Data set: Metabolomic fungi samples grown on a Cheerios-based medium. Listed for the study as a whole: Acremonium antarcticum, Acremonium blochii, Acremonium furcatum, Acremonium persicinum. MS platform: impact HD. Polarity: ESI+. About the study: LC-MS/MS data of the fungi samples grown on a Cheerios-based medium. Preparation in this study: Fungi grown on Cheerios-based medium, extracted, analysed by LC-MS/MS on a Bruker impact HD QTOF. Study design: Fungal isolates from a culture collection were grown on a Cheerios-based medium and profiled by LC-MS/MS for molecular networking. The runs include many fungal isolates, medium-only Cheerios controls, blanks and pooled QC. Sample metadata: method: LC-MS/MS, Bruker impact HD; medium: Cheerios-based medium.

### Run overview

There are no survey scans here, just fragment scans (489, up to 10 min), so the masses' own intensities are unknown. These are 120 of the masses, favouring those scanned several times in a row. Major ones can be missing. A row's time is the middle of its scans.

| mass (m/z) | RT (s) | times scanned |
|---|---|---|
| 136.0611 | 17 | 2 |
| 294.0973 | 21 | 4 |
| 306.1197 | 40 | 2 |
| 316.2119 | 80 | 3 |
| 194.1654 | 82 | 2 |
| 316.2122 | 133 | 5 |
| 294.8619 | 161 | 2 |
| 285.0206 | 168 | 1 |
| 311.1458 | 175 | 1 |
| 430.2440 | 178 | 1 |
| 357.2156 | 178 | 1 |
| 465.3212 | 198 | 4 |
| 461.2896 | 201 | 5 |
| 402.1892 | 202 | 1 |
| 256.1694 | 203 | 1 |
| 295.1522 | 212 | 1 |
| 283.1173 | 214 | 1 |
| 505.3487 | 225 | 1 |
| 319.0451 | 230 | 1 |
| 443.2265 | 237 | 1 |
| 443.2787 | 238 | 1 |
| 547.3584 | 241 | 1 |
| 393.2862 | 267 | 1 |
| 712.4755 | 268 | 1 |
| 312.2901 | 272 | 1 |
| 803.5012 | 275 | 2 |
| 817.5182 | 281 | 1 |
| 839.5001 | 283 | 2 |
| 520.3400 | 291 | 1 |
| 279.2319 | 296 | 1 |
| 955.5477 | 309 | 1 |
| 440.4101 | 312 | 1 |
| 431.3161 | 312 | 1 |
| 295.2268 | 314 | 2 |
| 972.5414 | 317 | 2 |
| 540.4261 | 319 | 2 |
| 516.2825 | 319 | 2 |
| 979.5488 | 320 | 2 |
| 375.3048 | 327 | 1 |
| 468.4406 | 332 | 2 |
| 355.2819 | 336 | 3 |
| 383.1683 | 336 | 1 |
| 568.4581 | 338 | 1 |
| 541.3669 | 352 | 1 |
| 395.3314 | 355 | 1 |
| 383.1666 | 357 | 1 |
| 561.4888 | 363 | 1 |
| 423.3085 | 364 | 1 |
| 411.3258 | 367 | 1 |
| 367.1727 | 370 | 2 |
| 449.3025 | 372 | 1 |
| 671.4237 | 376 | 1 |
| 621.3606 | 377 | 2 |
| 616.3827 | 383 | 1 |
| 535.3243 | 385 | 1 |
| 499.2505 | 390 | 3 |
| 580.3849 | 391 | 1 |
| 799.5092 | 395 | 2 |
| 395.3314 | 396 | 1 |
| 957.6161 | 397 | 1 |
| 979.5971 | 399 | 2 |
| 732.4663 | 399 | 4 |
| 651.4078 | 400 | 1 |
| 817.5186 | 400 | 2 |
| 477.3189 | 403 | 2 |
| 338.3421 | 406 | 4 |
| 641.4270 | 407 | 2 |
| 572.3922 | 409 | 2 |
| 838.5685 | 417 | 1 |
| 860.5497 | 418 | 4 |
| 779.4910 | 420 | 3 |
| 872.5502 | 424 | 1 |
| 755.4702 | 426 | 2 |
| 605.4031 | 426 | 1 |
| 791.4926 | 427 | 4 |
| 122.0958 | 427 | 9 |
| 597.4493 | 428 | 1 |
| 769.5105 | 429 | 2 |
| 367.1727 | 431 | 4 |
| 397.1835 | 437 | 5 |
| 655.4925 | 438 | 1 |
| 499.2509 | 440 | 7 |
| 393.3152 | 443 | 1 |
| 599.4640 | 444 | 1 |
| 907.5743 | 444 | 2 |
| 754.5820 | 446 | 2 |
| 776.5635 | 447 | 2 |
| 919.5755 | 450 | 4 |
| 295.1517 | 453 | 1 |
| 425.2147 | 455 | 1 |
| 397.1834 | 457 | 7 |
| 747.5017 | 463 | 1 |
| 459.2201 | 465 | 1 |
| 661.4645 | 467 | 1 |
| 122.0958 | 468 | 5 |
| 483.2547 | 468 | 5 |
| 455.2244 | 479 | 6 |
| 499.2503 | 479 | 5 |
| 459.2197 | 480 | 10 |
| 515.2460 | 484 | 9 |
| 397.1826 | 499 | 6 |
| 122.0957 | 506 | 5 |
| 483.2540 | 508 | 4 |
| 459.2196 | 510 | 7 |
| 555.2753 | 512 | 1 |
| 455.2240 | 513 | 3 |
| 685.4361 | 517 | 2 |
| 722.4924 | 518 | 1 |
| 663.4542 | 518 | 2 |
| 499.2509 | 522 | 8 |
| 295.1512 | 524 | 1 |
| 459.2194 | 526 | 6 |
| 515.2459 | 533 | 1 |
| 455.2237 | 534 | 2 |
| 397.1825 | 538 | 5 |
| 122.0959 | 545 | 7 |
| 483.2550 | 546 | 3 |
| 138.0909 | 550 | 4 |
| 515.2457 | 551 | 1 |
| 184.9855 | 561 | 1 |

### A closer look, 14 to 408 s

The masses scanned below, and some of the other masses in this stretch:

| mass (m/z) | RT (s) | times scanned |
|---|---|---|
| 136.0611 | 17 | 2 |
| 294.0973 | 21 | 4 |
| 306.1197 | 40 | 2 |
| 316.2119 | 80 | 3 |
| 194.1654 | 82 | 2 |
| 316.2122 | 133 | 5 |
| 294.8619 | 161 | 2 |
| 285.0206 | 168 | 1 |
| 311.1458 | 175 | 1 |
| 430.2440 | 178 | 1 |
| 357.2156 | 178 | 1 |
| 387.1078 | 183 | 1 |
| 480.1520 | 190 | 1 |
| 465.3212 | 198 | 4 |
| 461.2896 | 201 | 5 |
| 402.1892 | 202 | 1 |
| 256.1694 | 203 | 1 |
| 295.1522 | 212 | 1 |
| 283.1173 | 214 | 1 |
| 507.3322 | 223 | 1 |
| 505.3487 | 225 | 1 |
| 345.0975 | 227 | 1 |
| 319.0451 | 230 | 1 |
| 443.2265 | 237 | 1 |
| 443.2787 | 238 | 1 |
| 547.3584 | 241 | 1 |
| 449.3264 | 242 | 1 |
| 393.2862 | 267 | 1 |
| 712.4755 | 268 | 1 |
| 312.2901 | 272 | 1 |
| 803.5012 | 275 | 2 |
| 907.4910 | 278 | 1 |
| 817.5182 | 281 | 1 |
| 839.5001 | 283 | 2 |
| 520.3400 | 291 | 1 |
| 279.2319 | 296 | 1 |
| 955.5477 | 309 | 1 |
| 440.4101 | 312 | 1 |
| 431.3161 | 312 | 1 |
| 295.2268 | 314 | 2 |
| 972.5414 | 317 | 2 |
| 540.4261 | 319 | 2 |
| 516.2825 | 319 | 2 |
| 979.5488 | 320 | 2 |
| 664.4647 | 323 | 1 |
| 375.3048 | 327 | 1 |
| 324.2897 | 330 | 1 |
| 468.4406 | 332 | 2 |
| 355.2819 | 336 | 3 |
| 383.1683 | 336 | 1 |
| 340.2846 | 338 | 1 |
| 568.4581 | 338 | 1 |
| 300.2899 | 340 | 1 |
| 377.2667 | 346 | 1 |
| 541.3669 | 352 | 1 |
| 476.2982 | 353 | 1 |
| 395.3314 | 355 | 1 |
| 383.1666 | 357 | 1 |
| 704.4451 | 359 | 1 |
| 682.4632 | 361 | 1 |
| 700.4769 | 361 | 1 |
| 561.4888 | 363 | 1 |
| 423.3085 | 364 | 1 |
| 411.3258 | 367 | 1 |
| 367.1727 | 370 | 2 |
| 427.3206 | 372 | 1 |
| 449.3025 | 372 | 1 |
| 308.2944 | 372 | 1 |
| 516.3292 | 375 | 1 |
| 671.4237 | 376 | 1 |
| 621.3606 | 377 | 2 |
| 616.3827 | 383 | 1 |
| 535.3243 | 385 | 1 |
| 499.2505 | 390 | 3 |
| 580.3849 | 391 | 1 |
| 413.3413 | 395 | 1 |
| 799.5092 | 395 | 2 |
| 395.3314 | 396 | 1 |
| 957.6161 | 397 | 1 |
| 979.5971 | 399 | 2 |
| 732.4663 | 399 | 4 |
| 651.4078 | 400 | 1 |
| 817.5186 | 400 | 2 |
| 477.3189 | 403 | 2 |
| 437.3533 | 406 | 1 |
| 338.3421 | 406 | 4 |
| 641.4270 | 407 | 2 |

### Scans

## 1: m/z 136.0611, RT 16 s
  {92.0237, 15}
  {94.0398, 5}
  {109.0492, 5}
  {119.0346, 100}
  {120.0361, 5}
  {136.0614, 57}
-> The ion is C5H6N5+. (p = 0.92).
Peak assignments: m/z 92.0237 C4H2N3+ (loss of CH4N2); m/z 94.0398 C4H4N3+ (loss of CH2N2); m/z 119.0346 C5H3N4+ (loss of NH3); m/z 136.0614 precursor

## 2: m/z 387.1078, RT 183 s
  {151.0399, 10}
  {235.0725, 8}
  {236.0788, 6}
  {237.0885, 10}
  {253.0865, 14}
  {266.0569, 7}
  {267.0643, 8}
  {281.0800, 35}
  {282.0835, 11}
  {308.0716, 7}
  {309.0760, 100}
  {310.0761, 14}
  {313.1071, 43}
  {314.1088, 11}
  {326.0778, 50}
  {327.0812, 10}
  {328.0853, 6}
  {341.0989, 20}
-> Ion C20H19O8+, likely [M+H]+ of C20H18O8; structure open. (p = 0.94).
Peak assignments: m/z 151.0399 C8H7O3+; m/z 237.0885 C16H13O2+; m/z 253.0865 C16H13O3+; m/z 267.0643 C16H11O4+; m/z 281.0800 C17H13O4+; m/z 309.0760 C18H13O5+ (loss of C2H6O3); m/z 313.1071 C18H17O5+ (loss of C2H2O3); m/z 341.0989 C19H17O6+ (loss of CH2O2)

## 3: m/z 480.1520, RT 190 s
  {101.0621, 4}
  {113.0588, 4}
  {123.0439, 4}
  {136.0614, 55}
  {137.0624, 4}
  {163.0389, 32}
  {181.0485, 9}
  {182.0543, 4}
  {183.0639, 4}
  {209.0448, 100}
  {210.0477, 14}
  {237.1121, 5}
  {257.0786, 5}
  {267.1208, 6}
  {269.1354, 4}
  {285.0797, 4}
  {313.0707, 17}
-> Ion formula probably C22H26NO11+. (p = 0.65).
Peak assignments: m/z 113.0588 C6H9O2+; m/z 136.0614 C4H10NO4+; m/z 163.0389 C9H7O3+; m/z 181.0485 C9H9O4+; m/z 183.0639 C9H11O4+; m/z 209.0448 C10H9O5+; m/z 257.0786 C15H13O4+; m/z 267.1208 C14H19O5+; m/z 285.0797 C9H17O10+; m/z 313.0707 C17H13O6+

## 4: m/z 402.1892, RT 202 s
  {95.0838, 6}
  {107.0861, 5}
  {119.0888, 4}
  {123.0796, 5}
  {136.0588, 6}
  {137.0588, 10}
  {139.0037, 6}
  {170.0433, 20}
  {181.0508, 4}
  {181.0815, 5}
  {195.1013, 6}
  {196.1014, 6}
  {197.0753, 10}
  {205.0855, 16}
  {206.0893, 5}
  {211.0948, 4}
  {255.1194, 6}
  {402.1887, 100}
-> Ion formula probably C23H24N5O2+. A better scan would help confirm this.

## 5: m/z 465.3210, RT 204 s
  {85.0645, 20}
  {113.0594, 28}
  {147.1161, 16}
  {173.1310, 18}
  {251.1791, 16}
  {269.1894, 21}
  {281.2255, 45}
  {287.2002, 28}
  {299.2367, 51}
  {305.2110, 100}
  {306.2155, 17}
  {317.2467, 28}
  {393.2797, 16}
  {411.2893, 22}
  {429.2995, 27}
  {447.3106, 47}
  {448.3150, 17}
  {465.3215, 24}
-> Ion C27H45O6+, likely [M+H]+ of C27H44O6; structure open. (p = 0.93). Likely class: Steroids and steroid derivatives.
Peak assignments: m/z 85.0645 C5H9O+; m/z 113.0594 C6H9O2+; m/z 147.1161 C11H15+; m/z 173.1310 C13H17+; m/z 251.1791 C19H23+; m/z 287.2002 C19H27O2+; m/z 299.2367 C21H31O+; m/z 305.2110 C19H29O3+; m/z 317.2467 C21H33O2+; m/z 393.2797 C27H37O2+; m/z 411.2893 C27H39O3+ (loss of 3 H2O); m/z 429.2995 C27H41O4+ (loss of 2 H2O); m/z 447.3106 C27H43O5+ (loss of H2O); m/z 465.3215 precursor

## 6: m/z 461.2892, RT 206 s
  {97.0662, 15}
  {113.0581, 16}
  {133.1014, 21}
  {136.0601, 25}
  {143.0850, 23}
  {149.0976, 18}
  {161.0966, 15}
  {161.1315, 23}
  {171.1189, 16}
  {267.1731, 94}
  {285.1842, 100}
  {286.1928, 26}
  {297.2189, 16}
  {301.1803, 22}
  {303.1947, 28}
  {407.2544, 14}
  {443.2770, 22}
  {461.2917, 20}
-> The ion is C27H41O6+. (p = 0.96).
Peak assignments: m/z 113.0581 C6H9O2+; m/z 133.1014 C10H13+; m/z 143.0850 C11H11+; m/z 161.0966 C11H13O+; m/z 161.1315 C12H17+; m/z 267.1731 C19H23O+; m/z 285.1842 C19H25O2+; m/z 297.2189 C21H29O+; m/z 301.1803 C19H25O3+; m/z 303.1947 C19H27O3+; m/z 407.2544 C27H35O3+ (loss of 3 H2O); m/z 443.2770 C27H39O5+ (loss of H2O); m/z 461.2917 precursor

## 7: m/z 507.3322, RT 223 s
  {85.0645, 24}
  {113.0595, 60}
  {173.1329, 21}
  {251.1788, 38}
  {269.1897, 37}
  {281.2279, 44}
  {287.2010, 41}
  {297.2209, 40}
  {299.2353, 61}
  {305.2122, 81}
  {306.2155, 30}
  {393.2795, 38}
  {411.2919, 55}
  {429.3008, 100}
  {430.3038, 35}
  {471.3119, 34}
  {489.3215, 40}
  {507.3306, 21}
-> Neutral losses: H2O to 489.3215, 2 H2O to 471.3119. Low-mass fragments fit 173.1329 C13H17+. Formula candidates: C30H43N4O3+ 0.20.

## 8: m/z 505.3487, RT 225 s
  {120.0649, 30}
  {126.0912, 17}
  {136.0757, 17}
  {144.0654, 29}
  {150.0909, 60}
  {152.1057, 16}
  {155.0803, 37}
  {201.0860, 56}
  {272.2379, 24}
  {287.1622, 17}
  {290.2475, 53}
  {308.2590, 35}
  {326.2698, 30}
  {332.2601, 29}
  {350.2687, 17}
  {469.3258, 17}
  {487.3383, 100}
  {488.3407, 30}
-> Neutral losses: H2O to 487.3383, 2 H2O to 469.3258. Low-mass fragments fit 144.0654 C6H10NO3+, 120.0649 C4H10NO3+.

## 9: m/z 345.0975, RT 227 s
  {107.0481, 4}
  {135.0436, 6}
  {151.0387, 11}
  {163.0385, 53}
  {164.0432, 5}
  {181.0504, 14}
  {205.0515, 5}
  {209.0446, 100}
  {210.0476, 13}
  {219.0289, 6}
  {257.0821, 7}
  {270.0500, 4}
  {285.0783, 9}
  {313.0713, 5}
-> Ion C18H17O7+, likely [M+H]+ of C18H16O7; structure open. (p = 0.91).
Peak assignments: m/z 107.0481 C7H7O+; m/z 135.0436 C8H7O2+; m/z 151.0387 C8H7O3+; m/z 163.0385 C9H7O3+; m/z 181.0504 C9H9O4+; m/z 209.0446 C10H9O5+; m/z 219.0289 C11H7O5+; m/z 257.0821 C15H13O4+ (loss of C3H4O3); m/z 313.0713 C17H13O6+ (loss of CH4O)

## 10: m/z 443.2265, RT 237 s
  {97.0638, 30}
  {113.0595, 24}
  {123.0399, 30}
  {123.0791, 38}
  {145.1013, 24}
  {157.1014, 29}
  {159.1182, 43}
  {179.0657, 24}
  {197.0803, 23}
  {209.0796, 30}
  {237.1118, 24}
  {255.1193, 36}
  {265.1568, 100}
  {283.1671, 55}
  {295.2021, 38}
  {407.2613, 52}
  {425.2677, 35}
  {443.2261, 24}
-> Ion formula probably C23H31N4O5+. A better scan would help confirm this. (p = 0.67).
Peak assignments: m/z 97.0638 C6H9O+; m/z 113.0595 C6H9O2+; m/z 145.1013 C11H13+; m/z 157.1014 C12H13+; m/z 179.0657 C5H11N2O5+; m/z 265.1568 C19H21O+; m/z 295.2021 C16H27N2O3+; m/z 443.2261 precursor

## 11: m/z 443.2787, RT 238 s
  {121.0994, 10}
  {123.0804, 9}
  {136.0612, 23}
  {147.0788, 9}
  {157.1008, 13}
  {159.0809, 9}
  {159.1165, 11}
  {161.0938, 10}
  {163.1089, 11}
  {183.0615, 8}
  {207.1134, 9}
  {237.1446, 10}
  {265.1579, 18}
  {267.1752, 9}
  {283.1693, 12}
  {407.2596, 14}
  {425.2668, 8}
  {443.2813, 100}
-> Ion formula probably C27H39O5+.

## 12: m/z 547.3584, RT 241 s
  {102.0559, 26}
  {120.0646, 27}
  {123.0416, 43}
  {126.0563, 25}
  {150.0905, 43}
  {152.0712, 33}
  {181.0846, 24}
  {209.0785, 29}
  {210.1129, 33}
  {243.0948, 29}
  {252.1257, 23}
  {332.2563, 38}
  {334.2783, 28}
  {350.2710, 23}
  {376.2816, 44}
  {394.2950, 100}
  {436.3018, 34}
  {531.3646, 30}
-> Low-mass fragments fit 152.0712 C8H10NO2+, 120.0646 C4H10NO3+, 102.0559 C4H8NO2+.

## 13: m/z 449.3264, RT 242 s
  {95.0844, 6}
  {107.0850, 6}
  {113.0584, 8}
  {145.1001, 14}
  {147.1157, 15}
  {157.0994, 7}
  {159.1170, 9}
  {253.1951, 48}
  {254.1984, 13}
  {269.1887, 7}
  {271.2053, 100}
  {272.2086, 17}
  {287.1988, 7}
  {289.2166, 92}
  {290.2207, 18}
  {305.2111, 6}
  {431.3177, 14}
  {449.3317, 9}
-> Ion C27H45O5+, likely [M+H]+ of C27H44O5; structure open. (p = 0.98). Likely class: Steroids and steroid derivatives.
Peak assignments: m/z 95.0844 C7H11+; m/z 107.0850 C8H11+; m/z 113.0584 C6H9O2+; m/z 145.1001 C11H13+; m/z 147.1157 C11H15+; m/z 159.1170 C12H15+; m/z 271.2053 C19H27O+; m/z 287.1988 C19H27O2+; m/z 289.2166 C19H29O2+; m/z 305.2111 C19H29O3+; m/z 431.3177 C27H43O4+ (loss of H2O)

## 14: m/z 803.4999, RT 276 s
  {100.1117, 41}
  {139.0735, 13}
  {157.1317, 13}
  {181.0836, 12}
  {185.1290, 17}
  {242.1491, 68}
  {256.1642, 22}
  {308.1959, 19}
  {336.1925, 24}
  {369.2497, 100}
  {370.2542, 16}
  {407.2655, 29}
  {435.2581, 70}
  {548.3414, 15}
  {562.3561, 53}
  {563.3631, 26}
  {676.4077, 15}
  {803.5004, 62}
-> Low-mass fragments fit 100.1117 C6H14N+.

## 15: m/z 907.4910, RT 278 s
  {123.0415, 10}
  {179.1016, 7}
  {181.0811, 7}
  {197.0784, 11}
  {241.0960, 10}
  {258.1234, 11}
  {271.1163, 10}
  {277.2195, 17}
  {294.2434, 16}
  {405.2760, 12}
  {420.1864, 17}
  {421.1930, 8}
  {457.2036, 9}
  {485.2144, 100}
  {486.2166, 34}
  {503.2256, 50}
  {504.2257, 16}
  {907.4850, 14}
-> Ion C46H67N8O11+, likely [M+H]+ of C46H66N8O11; structure open. (p = 0.91). Likely class: Peptidomimetics.
Candidates for C46H66N8O11 [M+H]+, with the chance of each: Aselacin C, CCCCCC=CC=CC(=O)CCCCCCCC(=O)NC(CCC(N)=O)C(=O)NC1C(=O)NCCC(=O)NC(Cc2c[nH]c3ccccc23)C(=O)NC(CO)C(=O)NCC(=O)OC1C: 61%; other: 39%
Peak assignments: m/z 179.1016 C6H15N2O4+; m/z 197.0784 C6H9N6O2+; m/z 241.0960 C14H13N2O2+; m/z 258.1234 C14H16N3O2+; m/z 294.2434 C18H32NO2+; m/z 907.4850 precursor

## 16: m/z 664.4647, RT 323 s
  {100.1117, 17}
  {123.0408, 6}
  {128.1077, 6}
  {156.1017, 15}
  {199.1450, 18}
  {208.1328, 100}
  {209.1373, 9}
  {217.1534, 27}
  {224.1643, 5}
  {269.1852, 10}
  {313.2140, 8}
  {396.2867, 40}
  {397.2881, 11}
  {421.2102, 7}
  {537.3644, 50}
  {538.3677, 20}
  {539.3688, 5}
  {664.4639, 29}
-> Low-mass fragments fit 128.1077 C7H14NO+, 100.1117 C6H14N+.

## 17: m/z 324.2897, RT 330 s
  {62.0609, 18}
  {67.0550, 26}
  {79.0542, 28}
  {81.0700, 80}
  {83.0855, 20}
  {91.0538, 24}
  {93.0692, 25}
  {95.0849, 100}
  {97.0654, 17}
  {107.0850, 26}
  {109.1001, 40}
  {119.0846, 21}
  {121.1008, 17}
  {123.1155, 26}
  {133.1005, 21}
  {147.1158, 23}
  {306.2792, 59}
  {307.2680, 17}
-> The ion is C20H38NO2+. (p = 1.00).
Peak assignments: m/z 62.0609 C2H8NO+; m/z 67.0550 C5H7+; m/z 79.0542 C6H7+; m/z 81.0700 C6H9+; m/z 83.0855 C6H11+; m/z 91.0538 C7H7+; m/z 93.0692 C7H9+; m/z 95.0849 C7H11+; m/z 97.0654 C6H9O+; m/z 107.0850 C8H11+; m/z 109.1001 C8H13+; m/z 119.0846 C9H11+; m/z 121.1008 C9H13+; m/z 123.1155 C9H15+; m/z 133.1005 C10H13+; m/z 147.1158 C11H15+; m/z 306.2792 C20H36NO+ (loss of H2O)

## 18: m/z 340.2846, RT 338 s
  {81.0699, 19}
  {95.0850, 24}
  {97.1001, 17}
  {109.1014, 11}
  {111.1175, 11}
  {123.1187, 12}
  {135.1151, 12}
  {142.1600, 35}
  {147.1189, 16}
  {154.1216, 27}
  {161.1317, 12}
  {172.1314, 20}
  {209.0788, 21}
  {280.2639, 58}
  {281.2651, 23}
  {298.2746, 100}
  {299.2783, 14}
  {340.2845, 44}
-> The ion is C20H38NO3+. (p = 0.99).
Peak assignments: m/z 81.0699 C6H9+; m/z 95.0850 C7H11+; m/z 97.1001 C7H13+; m/z 109.1014 C8H13+; m/z 111.1175 C8H15+; m/z 142.1600 C9H20N+; m/z 154.1216 C9H16NO+; m/z 161.1317 C12H17+; m/z 172.1314 C9H18NO2+; m/z 280.2639 C18H34NO+ (loss of C2H4O2); m/z 298.2746 C18H36NO2+ (loss of C2H2O); m/z 340.2845 precursor

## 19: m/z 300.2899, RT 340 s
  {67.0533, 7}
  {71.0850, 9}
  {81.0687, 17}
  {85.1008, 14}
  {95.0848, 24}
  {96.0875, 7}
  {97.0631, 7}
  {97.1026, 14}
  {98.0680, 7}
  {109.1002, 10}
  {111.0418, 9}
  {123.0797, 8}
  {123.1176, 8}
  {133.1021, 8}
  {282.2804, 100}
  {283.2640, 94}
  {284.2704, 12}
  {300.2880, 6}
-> Tentative: Palmitoylethanolamide (C18H37NO2, [M+H]+), CCCCCCCCCCCCCCCC(=O)NCCO, or a close isomer. The spectrum does not place double bonds or branches. Belongs to Organic acids and derivatives > Carboximidic acids and derivatives.
Peak assignments: m/z 71.0850 C5H11+; m/z 85.1008 C6H13+; m/z 282.2804 C18H36NO+ (loss of H2O); m/z 283.2640 C18H35O2+ (loss of NH3); m/z 300.2880 precursor

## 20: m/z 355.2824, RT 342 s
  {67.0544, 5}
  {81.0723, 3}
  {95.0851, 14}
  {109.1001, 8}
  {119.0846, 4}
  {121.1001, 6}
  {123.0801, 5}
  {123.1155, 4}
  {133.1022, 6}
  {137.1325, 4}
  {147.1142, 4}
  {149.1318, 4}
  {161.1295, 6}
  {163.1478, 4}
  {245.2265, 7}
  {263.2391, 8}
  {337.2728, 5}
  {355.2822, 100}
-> Ion C21H39O4+, likely [M+H]+ of C21H38O4; structure open. (p = 0.95). Likely class: Fatty Acyls.
Peak assignments: m/z 67.0544 C5H7+; m/z 95.0851 C7H11+; m/z 109.1001 C8H13+; m/z 119.0846 C9H11+; m/z 121.1001 C9H13+; m/z 123.0801 C8H11O+; m/z 123.1155 C9H15+; m/z 133.1022 C10H13+; m/z 137.1325 C10H17+; m/z 149.1318 C11H17+; m/z 163.1478 C12H19+; m/z 245.2265 C18H29+; m/z 337.2728 C21H37O3+ (loss of H2O); m/z 355.2822 precursor

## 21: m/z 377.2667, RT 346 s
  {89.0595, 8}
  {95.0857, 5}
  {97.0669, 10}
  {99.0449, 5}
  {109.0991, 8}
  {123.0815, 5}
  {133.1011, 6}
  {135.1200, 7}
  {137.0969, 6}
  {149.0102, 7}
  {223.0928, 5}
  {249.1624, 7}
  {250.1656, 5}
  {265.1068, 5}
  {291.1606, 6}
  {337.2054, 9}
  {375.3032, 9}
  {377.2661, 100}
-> Ion formula probably C21H38NaO4+.

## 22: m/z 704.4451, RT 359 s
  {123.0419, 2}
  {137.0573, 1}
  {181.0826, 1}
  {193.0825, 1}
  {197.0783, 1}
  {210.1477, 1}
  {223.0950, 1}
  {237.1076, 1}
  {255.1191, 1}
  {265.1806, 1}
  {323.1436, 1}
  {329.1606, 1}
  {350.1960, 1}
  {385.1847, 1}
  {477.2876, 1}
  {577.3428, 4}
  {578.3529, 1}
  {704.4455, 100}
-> Ion C36H63N3NaO9+, likely [M+Na]+ of C36H63N3O9; structure open. (p = 0.74). Likely class: Peptidomimetics.
Candidates for C36H63N3O9 [M+Na]+, with the chance of each: Enniatin A, CCC(C)C1C(=O)OC(C(C)C)C(=O)N(C)C(C(C)CC)C(=O)OC(C(C)C)C(=O)N(C)C(C(C)CC)C(=O)OC(C(C)C)C(=O)N1C: 21%; CCC(C)C1OC(=O)C(C(C)C)N(C)C(=O)C(C(C)CC)OC(=O)C(C(C)C)N(C)C(=O)C(C(C)CC)OC(=O)C(C(C)C)N(C)C1=O: 11%; Enniatin C, CC(C)CC1C(=O)OC(C(C)C)C(=O)N(C)C(CC(C)C)C(=O)OC(C(C)C)C(=O)N(C)C(CC(C)C)C(=O)OC(C(C)C)C(=O)N1C: 8%; other: 60%
Peak assignments: m/z 197.0783 C8H14NaO4+; m/z 210.1477 C12H20NO2+; m/z 265.1806 C16H25O3+; m/z 350.1960 C19H28NO5+; m/z 704.4455 precursor

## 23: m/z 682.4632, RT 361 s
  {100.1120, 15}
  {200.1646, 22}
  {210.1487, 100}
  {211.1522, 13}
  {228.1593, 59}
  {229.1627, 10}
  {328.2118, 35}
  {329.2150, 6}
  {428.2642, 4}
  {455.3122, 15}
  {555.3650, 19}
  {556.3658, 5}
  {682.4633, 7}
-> Elutes with scan 22, and the two masses fit one molecule, C36H63N3O9, as [M+Na]+ there and [M+H]+ here. Neutral formula C36H63N3O9 ([M+H]+); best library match Enniatin A, SMILES CCC(C)C1C(=O)OC(C(C)C)C(=O)N(C)C(C(C)CC)C(=O)OC(C(C)C)C(=O)N(C)C(C(C)CC)C(=O)OC(C(C)C)C(=O)N1C. Regioisomers cannot be ruled out by MS2. Belongs to Peptidomimetics.
Peak assignments: m/z 100.1120 C6H14N+; m/z 200.1646 C11H22NO2+; m/z 210.1487 C12H20NO2+; m/z 228.1593 C12H22NO3+; m/z 328.2118 C17H30NO5+; m/z 428.2642 C22H38NO7+; m/z 455.3122 C24H43N2O6+; m/z 682.4633 precursor

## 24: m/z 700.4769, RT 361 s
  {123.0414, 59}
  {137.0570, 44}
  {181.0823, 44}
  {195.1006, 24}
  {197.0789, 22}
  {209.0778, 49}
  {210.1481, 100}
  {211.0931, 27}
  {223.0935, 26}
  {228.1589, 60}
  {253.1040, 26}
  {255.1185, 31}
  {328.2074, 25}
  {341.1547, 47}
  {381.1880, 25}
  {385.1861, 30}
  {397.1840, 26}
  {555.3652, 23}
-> Ion formula probably C36H66N3O10+. A better scan would help confirm this. (p = 0.81).
Peak assignments: m/z 210.1481 C12H20NO2+; m/z 211.0931 C6H15N2O6+; m/z 223.0935 C7H15N2O6+; m/z 228.1589 C12H22NO3+; m/z 253.1040 C8H17N2O7+; m/z 255.1185 C8H19N2O7+; m/z 385.1861 C19H29O8+

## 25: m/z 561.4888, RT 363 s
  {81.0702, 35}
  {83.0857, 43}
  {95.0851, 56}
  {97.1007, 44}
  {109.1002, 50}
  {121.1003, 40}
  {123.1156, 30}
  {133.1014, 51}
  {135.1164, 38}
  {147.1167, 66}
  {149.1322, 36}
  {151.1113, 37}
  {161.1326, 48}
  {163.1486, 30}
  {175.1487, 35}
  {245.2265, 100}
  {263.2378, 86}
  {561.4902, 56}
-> The ion is C36H65O4+. (p = 1.00). Likely class: Fatty Acyls.
Peak assignments: m/z 81.0702 C6H9+; m/z 83.0857 C6H11+; m/z 95.0851 C7H11+; m/z 97.1007 C7H13+; m/z 109.1002 C8H13+; m/z 121.1003 C9H13+; m/z 123.1156 C9H15+; m/z 133.1014 C10H13+; m/z 135.1164 C10H15+; m/z 147.1167 C11H15+; m/z 149.1322 C11H17+; m/z 151.1113 C10H15O+; m/z 161.1326 C12H17+; m/z 163.1486 C12H19+; m/z 175.1487 C13H19+; m/z 245.2265 C18H29+; m/z 263.2378 C18H31O+; m/z 561.4902 precursor

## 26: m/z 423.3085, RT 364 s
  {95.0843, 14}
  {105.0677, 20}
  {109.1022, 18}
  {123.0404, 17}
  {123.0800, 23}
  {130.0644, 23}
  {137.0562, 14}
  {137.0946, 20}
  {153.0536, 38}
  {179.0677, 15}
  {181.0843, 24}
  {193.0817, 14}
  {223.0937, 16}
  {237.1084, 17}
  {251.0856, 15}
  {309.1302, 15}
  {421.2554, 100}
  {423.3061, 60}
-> Low-mass fragments fit 109.1022 C8H13+.

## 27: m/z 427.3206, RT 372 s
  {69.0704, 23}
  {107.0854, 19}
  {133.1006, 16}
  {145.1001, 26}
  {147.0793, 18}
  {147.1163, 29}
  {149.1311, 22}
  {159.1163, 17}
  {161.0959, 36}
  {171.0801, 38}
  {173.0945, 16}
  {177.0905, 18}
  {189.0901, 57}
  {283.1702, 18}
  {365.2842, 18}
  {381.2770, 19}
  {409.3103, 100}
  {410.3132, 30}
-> The ion is C28H43O3+. (p = 1.00). Likely class: Steroids and steroid derivatives.
Peak assignments: m/z 69.0704 C5H9+; m/z 107.0854 C8H11+; m/z 133.1006 C10H13+; m/z 145.1001 C11H13+; m/z 147.0793 C10H11O+; m/z 147.1163 C11H15+; m/z 149.1311 C11H17+; m/z 159.1163 C12H15+; m/z 161.0959 C11H13O+; m/z 171.0801 C12H11O+; m/z 173.0945 C12H13O+; m/z 177.0905 C11H13O2+; m/z 189.0901 C12H13O2+; m/z 283.1702 C19H23O2+; m/z 365.2842 C26H37O+ (loss of C2H6O2); m/z 381.2770 C26H37O2+ (loss of C2H6O); m/z 409.3103 C28H41O2+ (loss of H2O)

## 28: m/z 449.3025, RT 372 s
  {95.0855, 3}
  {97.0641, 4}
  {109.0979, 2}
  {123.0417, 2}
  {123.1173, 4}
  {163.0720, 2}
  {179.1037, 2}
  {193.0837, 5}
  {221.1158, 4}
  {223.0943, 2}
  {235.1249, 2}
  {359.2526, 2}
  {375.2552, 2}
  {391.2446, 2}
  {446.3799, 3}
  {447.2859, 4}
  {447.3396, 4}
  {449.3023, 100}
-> The ion is C28H42NaO3+. Another ion of the same compound would help confirm this. (p = 0.98).
Peak assignments: m/z 95.0855 C7H11+; m/z 97.0641 C6H9O+; m/z 123.1173 C9H15+; m/z 163.0720 C8H12NaO2+; m/z 179.1037 C9H16NaO2+; m/z 193.0837 C9H14NaO3+; m/z 359.2526 C21H36NaO3+ (loss of C7H6); m/z 449.3023 precursor

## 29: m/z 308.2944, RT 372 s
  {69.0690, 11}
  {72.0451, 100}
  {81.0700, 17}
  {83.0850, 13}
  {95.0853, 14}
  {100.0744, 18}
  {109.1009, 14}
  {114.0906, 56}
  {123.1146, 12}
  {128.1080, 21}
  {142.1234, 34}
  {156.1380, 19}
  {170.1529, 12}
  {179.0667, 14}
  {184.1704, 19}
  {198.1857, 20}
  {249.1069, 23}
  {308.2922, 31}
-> A weak lead: FA 18:2 amide of dimethylamine, C20H37NO, [M+H]+. (p = 0.57).
Peak assignments: m/z 69.0690 C5H9+; m/z 72.0451 C3H6NO+; m/z 81.0700 C6H9+; m/z 83.0850 C6H11+; m/z 95.0853 C7H11+; m/z 100.0744 C5H10NO+; m/z 109.1009 C8H13+; m/z 114.0906 C6H12NO+; m/z 128.1080 C7H14NO+; m/z 142.1234 C8H16NO+; m/z 156.1380 C9H18NO+; m/z 170.1529 C10H20NO+; m/z 184.1704 C11H22NO+; m/z 198.1857 C12H24NO+; m/z 308.2922 precursor

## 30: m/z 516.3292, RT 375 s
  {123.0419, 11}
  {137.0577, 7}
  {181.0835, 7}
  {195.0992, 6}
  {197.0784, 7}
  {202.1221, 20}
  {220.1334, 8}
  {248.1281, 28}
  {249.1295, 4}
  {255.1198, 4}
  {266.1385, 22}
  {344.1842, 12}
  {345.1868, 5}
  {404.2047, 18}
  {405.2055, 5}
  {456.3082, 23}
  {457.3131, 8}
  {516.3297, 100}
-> Ion C28H47NNaO6+, likely [M+Na]+ of C28H47NO6; structure open. (p = 0.91).
Peak assignments: m/z 197.0784 C8H14NaO4+; m/z 202.1221 C13H16NO+; m/z 220.1334 C13H18NO2+; m/z 248.1281 C14H18NO3+; m/z 255.1198 C11H20NaO5+; m/z 266.1385 C14H20NO4+; m/z 344.1842 C18H27NNaO4+; m/z 404.2047 C20H31NNaO6+; m/z 456.3082 C26H43NNaO4+ (loss of C2H4O2); m/z 516.3297 precursor

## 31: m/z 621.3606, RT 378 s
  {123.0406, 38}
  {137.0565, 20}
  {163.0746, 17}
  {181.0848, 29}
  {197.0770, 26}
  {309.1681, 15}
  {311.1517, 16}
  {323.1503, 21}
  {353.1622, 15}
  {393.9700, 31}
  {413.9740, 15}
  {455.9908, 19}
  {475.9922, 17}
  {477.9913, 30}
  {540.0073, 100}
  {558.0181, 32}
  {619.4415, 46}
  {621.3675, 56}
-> Ion formula probably C34H53O10+. The call may need more than this one scan. Much of the strong signal is not assigned to this ion.

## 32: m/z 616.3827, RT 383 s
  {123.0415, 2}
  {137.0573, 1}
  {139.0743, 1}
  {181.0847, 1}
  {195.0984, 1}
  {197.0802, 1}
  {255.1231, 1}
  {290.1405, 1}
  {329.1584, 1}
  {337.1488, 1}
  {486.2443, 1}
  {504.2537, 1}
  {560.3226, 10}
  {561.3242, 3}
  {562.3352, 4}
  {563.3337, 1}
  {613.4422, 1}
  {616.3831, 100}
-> Formula candidates: C33H55NNaO8+ 0.10.

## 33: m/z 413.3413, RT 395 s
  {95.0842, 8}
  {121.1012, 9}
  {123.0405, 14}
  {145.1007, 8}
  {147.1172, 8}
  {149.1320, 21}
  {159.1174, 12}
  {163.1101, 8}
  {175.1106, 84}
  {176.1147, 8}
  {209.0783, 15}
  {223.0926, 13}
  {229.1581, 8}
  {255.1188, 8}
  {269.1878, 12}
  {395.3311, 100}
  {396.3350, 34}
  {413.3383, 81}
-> The ion is C28H45O2+. (p = 0.99). Likely class: Steroids and steroid derivatives.
Peak assignments: m/z 95.0842 C7H11+; m/z 121.1012 C9H13+; m/z 145.1007 C11H13+; m/z 147.1172 C11H15+; m/z 149.1320 C11H17+; m/z 159.1174 C12H15+; m/z 163.1101 C11H15O+; m/z 175.1106 C12H15O+; m/z 229.1581 C16H21O+; m/z 269.1878 C19H25O+; m/z 395.3311 C28H43O+ (loss of H2O); m/z 413.3383 precursor

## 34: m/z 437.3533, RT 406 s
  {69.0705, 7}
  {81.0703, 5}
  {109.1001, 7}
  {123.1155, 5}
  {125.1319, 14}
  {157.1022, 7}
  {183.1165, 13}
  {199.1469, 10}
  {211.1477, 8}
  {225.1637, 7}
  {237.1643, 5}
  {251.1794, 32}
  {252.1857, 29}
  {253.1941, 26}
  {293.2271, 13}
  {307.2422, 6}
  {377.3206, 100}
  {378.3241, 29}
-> Ion formula probably C29H45N2O+. A better scan would help confirm this. (p = 0.72).
Candidates for C29H44N2O [M+H]+, with the chance of each: 3alpha-ureido-ergosta-4,6,8(14),22-tetraene, CC(C)C(C)C=CC(C)C1CCC2=C3C=CC4=CC(NC(N)=O)CCC4(C)C3CCC21C: 25%; Cc1c2c(cc3c1CCC1(C)C3CCC1C(C)C=CC(C)C(C)C)CCC(NC(N)=O)C2: 6%; other: 69%
Peak assignments: m/z 69.0705 C5H9+; m/z 81.0703 C6H9+; m/z 109.1001 C8H13+; m/z 123.1155 C9H15+; m/z 125.1319 C9H17+; m/z 183.1165 C14H15+; m/z 199.1469 C15H19+; m/z 211.1477 C16H19+; m/z 225.1637 C17H21+; m/z 237.1643 C18H21+; m/z 251.1794 C19H23+; m/z 253.1941 C19H25+; m/z 293.2271 C22H29+; m/z 307.2422 C23H31+; m/z 377.3206 C28H41+ (loss of CH4N2O)

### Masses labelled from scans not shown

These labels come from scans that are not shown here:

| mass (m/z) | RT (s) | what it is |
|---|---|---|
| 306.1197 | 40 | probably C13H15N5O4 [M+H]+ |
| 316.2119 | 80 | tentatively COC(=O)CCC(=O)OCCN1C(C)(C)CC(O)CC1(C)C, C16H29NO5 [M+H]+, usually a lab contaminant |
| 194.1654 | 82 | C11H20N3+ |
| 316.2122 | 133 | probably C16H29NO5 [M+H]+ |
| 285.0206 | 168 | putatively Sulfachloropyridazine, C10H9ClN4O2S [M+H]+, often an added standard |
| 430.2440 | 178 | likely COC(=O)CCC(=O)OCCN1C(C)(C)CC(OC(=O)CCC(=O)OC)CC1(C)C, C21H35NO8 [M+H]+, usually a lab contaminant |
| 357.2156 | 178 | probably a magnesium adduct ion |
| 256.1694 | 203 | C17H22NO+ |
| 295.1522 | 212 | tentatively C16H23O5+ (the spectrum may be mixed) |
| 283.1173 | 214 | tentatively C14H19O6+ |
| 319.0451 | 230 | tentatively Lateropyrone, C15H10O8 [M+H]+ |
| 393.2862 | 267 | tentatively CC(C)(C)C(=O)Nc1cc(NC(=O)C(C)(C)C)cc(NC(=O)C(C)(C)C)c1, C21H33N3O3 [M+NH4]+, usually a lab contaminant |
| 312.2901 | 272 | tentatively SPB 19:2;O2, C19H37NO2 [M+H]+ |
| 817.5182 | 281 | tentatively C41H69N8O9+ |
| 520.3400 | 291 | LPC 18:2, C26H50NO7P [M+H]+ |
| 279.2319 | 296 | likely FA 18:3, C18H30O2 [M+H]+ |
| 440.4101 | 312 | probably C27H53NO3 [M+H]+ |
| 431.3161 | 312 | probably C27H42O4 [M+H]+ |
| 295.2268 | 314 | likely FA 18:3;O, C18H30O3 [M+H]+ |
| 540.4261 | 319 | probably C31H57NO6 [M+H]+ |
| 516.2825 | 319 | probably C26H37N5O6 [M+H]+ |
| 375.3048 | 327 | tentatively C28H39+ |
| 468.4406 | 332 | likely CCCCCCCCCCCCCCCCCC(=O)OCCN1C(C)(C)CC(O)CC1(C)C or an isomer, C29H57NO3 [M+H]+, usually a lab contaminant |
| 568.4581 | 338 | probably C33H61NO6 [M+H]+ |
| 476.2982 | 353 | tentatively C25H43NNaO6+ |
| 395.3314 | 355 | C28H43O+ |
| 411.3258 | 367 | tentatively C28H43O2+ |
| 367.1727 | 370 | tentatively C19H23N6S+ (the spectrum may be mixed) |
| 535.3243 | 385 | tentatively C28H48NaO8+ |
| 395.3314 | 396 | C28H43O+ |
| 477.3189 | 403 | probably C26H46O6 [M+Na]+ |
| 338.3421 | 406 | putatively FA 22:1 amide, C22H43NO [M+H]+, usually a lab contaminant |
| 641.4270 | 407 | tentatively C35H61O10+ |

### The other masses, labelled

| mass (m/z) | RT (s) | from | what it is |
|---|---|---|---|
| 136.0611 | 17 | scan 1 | C5H6N5+ |
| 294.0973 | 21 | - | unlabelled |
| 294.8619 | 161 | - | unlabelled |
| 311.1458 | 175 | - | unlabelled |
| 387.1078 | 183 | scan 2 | probably C20H18O8 [M+H]+ |
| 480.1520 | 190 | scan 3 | tentatively C22H26NO11+ |
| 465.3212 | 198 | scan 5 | probably C27H44O6 [M+H]+ |
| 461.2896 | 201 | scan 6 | C27H41O6+ |
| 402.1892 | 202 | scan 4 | tentatively C23H24N5O2+ |
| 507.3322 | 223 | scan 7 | unlabelled |
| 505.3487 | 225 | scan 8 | unlabelled |
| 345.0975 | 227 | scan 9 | probably C18H16O7 [M+H]+ |
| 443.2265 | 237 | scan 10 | tentatively C23H31N4O5+ |
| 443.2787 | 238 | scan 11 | tentatively C27H39O5+ |
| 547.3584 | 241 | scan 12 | unlabelled |
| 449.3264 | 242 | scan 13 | probably C27H44O5 [M+H]+ |
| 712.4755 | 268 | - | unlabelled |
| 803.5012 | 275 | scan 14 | unlabelled |
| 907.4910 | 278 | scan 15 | probably C46H66N8O11 [M+H]+ |
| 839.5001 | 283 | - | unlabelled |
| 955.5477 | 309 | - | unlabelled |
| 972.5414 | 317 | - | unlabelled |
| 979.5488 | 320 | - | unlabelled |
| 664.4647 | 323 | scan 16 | unlabelled |
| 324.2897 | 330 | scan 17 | C20H38NO2+ |
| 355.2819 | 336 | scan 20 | probably C21H38O4 [M+H]+ |
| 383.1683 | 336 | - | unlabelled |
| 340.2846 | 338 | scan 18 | C20H38NO3+ |
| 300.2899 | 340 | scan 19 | tentatively Palmitoylethanolamide or an isomer, C18H37NO2 [M+H]+ |
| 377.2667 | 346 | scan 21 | tentatively C21H38NaO4+ |
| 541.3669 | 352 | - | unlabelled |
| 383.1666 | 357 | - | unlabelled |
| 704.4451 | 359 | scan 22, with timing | probably [M+Na]+ of the molecule that gives 682.4632 (putatively Enniatin A or an isomer) |
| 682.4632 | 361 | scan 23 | putatively Enniatin A or an isomer, C36H63N3O9 [M+H]+ |
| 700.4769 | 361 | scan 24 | tentatively C36H66N3O10+ |
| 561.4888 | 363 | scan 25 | C36H65O4+ |
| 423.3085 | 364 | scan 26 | unlabelled |
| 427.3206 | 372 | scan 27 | C28H43O3+ |
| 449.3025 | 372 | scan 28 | probably C28H42NaO3+ |
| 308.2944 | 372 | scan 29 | tentatively FA 18:2 amide of dimethylamine, C20H37NO [M+H]+ |
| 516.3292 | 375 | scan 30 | probably C28H47NO6 [M+Na]+ |
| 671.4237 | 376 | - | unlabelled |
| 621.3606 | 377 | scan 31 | tentatively C34H53O10+ (the spectrum may be mixed) |
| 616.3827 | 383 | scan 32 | unlabelled |
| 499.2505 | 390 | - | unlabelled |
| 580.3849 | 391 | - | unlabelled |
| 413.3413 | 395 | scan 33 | C28H45O2+ |
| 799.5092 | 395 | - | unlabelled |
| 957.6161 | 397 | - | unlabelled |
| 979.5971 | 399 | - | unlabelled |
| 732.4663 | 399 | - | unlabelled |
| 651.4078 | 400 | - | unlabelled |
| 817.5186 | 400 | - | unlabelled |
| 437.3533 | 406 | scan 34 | tentatively C29H45N2O+ |

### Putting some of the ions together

- At 361 s, 2 masses probably come from one molecule, putatively Enniatin A or an isomer (C36H63N3O9): 682.4632 [M+H]+ and 704.4451 [M+Na]+.